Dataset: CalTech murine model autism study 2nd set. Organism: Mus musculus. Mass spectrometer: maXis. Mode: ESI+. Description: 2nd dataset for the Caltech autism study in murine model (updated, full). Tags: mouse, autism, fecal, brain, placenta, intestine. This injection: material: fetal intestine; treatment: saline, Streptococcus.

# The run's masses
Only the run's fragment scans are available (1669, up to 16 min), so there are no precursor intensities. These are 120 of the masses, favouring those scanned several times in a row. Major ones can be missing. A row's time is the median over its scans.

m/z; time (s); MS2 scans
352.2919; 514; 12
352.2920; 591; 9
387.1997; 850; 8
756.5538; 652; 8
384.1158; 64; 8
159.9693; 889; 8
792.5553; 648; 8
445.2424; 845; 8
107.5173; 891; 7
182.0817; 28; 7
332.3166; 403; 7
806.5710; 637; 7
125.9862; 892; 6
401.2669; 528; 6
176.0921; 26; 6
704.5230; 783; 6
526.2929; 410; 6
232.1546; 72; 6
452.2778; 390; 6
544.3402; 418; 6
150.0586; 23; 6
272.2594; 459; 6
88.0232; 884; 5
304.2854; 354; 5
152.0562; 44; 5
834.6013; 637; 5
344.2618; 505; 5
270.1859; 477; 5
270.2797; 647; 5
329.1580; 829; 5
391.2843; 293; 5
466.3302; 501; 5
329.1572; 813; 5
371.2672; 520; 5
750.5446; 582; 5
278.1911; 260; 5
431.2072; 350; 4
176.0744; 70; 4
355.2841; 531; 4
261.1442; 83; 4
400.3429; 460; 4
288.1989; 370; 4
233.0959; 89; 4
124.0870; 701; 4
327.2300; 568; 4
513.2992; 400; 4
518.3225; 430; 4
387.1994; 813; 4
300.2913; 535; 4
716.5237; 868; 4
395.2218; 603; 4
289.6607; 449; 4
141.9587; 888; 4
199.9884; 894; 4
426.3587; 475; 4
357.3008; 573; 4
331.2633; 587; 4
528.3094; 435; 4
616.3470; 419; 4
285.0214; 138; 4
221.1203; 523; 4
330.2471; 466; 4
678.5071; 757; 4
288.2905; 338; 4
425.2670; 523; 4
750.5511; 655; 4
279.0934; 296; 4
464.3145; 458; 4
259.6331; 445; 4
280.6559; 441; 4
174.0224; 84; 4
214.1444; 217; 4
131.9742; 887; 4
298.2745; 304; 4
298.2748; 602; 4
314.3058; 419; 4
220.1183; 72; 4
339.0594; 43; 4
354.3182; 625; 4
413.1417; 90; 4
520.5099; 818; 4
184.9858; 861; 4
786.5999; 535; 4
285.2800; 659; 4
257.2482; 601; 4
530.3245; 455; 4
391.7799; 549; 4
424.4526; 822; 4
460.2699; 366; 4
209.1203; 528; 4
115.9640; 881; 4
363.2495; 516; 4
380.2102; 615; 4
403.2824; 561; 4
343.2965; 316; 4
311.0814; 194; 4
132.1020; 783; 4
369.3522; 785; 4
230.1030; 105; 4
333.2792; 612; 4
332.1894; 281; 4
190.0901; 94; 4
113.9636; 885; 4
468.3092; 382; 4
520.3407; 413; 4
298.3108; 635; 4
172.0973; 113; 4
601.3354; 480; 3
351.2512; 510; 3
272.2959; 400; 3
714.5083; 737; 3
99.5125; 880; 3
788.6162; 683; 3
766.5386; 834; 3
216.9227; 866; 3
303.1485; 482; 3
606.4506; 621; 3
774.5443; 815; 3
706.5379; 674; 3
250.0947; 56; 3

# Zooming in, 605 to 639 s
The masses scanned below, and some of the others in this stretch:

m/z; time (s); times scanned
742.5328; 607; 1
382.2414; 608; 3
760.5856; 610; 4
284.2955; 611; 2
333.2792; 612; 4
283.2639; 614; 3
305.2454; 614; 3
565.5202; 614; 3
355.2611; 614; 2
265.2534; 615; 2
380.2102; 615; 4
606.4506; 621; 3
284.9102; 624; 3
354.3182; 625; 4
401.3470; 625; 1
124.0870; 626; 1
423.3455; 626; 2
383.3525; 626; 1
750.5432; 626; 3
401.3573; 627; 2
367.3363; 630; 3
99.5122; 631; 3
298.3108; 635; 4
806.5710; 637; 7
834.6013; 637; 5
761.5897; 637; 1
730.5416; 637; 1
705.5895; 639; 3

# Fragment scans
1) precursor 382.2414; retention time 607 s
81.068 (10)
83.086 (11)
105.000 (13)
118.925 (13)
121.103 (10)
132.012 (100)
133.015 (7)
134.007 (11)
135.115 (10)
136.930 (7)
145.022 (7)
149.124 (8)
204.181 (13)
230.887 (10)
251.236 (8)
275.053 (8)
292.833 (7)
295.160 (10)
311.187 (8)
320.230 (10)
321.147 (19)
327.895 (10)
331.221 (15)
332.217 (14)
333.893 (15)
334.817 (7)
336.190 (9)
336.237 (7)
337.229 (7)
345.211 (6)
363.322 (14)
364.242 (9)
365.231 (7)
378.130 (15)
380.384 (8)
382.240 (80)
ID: Best ion formula, uncertain: C21H36NO3S+.

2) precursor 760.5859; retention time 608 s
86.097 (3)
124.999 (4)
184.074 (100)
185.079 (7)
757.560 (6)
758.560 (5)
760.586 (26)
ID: [M+H]+ of PC 34:1, C42H82NO8P (rule-based lipid annotation). Sum composition; the individual chains are not resolved.
Peaks: 760.586 precursor; 184.074 C5H15NO4P+

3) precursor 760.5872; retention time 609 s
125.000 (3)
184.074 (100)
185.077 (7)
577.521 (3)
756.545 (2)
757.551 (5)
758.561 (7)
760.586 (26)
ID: Level 3: PC 34:1 | C42H82NO8P | [M+H]+.
Peaks: 760.586 precursor; 184.074 C5H15NO4P+

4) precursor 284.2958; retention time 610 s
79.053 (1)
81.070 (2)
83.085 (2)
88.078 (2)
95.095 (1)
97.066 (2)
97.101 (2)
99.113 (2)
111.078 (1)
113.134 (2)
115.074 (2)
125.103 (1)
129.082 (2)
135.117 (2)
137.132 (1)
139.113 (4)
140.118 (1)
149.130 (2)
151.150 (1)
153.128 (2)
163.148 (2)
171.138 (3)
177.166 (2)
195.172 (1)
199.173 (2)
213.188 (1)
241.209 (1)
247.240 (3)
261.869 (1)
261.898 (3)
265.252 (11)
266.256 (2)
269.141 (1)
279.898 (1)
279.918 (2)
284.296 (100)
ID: Ion formula C18H38NO+; adduct and structure open. This scan alone may not settle the call.

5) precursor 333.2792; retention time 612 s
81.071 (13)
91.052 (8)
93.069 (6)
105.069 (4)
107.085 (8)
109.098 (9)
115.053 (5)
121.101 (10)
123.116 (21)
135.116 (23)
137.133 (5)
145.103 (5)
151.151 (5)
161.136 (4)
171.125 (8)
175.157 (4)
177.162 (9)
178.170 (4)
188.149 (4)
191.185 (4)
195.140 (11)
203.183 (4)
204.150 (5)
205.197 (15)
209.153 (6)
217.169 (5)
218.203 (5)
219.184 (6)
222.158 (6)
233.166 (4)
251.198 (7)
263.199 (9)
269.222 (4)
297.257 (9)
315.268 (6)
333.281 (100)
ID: Ion formula C22H37O2+; adduct and structure open.

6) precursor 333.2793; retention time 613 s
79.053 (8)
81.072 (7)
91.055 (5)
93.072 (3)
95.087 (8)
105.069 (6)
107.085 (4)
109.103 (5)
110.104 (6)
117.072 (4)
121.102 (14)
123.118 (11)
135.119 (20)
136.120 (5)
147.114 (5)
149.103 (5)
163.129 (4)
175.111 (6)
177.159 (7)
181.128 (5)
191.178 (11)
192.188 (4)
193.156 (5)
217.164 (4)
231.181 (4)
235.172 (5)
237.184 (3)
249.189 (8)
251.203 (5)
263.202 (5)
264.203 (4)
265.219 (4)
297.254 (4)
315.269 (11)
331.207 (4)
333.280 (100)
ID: Ion formula C22H37O2+; adduct and structure open.

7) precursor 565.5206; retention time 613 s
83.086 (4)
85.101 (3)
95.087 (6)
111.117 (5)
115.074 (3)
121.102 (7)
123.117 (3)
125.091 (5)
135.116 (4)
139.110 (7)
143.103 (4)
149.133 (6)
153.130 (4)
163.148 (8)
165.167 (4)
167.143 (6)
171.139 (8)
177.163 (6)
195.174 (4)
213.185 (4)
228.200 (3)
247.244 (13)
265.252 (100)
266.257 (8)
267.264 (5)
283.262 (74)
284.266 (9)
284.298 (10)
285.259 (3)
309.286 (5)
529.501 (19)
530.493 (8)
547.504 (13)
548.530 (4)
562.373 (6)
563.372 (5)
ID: Ion formula C36H69O4+; adduct and structure open. This scan alone may not settle the call.

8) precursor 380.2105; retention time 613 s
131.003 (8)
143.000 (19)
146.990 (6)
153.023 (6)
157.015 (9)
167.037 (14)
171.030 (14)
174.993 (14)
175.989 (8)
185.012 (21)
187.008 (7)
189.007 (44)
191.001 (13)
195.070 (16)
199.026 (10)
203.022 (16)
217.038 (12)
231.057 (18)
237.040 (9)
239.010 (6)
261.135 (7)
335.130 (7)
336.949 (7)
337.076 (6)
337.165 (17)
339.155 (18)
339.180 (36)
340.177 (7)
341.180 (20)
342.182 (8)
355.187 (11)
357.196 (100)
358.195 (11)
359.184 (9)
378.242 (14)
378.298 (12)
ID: Reads as metal adduct ion.

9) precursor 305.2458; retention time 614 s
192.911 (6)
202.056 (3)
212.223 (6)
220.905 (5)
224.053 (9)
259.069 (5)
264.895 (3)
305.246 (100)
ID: Ion formula C18H34NaO2+; adduct and structure open. Another ion of the same compound would help confirm this.

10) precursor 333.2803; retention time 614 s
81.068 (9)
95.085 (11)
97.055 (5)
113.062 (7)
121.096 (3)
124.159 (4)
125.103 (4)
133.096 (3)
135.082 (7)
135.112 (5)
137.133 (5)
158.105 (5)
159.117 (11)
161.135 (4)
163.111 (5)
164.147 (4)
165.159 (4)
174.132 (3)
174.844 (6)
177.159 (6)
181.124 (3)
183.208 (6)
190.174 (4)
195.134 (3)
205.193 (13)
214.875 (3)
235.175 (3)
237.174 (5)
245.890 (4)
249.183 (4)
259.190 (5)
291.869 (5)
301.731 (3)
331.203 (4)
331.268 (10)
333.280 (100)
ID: Ion formula C22H37O2+; adduct and structure open. This scan alone may not settle the call.

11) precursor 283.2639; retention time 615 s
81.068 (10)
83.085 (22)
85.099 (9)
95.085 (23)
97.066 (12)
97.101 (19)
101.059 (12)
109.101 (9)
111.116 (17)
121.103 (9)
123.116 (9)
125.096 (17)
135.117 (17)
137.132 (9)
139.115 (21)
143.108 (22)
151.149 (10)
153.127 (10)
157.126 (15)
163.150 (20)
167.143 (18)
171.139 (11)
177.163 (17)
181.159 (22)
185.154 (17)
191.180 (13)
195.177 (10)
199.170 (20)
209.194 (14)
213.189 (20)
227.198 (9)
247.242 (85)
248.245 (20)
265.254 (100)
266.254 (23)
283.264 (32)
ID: Ion formula C18H35O2+; adduct and structure open.

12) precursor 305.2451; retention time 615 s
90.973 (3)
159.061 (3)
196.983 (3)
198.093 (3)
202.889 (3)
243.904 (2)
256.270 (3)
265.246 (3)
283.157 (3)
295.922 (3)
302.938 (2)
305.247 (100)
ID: Ion formula C18H34NaO2+; adduct and structure open. Another ion of the same compound would help confirm this.

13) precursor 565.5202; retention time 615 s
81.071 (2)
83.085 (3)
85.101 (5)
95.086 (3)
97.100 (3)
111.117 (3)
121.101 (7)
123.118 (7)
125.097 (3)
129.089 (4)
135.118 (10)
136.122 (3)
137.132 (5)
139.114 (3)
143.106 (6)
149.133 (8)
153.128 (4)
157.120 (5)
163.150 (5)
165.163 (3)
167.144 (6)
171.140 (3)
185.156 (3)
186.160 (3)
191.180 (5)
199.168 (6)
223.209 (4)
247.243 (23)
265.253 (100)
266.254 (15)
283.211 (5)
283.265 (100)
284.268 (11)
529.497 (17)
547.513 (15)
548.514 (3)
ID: Ion formula C36H69O4+; adduct and structure open. This scan alone may not settle the call.

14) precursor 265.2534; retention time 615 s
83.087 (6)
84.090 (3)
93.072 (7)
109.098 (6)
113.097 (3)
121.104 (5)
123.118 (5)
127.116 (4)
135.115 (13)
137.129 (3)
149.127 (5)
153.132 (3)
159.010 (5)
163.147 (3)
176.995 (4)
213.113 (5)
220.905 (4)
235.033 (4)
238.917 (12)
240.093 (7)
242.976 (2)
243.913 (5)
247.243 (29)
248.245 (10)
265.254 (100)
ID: Ion formula C18H33O+; adduct and structure open.

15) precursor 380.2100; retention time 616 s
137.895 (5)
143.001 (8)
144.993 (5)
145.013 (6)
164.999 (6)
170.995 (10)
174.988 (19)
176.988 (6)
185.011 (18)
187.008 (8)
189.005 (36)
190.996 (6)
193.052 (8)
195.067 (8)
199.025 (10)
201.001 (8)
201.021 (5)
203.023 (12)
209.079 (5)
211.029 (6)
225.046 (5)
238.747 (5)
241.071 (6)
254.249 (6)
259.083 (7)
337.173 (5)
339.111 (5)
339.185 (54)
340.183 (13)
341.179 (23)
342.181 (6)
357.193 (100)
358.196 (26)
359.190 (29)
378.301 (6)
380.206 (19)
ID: Reads as metal adduct ion.

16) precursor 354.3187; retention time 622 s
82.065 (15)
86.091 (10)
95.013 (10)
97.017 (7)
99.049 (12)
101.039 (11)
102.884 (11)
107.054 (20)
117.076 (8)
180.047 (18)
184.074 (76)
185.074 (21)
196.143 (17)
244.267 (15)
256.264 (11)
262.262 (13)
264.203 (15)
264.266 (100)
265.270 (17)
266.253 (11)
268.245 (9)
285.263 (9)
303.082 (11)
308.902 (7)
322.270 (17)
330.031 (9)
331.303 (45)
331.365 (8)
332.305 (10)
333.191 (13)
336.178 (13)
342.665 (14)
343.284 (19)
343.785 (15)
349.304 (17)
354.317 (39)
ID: Low-mass fragments fit 101.039 C8H5+, 95.013 C5H3O2+, 82.065 C5H8N+.

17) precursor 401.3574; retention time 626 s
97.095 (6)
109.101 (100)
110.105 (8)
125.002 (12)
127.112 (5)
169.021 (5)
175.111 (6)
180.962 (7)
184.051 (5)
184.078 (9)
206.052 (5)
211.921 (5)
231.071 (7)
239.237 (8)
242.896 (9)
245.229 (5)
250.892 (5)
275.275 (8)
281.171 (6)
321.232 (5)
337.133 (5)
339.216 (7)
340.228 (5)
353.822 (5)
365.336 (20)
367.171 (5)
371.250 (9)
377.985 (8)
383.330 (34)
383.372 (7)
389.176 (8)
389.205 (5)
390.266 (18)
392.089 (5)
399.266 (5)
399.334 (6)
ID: Losses from the precursor: 2 H2O to 365.336. Low-mass fragments fit 127.112 C8H15O+, 109.101 C8H13+.

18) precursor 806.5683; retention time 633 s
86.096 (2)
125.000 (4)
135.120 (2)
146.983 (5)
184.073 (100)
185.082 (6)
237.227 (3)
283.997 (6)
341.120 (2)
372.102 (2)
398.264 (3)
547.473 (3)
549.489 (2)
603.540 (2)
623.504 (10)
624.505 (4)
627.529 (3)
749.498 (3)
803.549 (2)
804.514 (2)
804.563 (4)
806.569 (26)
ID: Likely formula C46H80NO8P ([M+H]+, ion C46H81NO8P+). Class: Glycerophospholipids.
Peaks: 623.504 C41H67O4+; 283.997 C10H7NO7P+; 185.082 C9H13O4+; 184.073 C5H15NO4P+; 125.000 C2H6O4P+

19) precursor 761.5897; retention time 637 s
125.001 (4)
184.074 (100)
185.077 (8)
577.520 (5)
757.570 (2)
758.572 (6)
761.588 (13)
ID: Likely the lipid PC 34:1 (C42H82NO8P, [M+H]+). The selected precursor is its M+1 isotope peak.

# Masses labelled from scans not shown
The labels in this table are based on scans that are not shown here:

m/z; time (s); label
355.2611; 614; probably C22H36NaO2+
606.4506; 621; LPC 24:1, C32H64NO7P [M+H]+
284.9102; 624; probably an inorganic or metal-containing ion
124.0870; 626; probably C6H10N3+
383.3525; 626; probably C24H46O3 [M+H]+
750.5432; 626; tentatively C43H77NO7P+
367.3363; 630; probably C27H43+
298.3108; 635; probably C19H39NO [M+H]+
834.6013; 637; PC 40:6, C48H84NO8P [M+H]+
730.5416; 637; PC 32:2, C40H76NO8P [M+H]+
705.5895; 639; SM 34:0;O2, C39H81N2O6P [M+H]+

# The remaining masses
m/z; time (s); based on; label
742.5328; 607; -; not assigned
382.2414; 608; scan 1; tentatively C21H36NO3S+
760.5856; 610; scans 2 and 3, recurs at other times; PC 34:1, C42H82NO8P [M+H]+ (perhaps background, or a peak's tail)
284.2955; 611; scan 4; probably C18H38NO+
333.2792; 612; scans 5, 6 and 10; probably C22H37O2+
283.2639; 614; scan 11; probably C18H35O2+
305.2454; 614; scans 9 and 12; probably C18H34NaO2+
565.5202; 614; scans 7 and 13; probably C36H69O4+
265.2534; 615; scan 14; probably C18H33O+
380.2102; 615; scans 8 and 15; probably a metal adduct ion
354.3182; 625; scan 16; not assigned
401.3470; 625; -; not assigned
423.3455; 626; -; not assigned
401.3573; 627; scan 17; not assigned
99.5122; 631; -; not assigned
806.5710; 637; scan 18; probably C46H80NO8P [M+H]+
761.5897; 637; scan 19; perhaps an isotope peak of C42H83NO8P+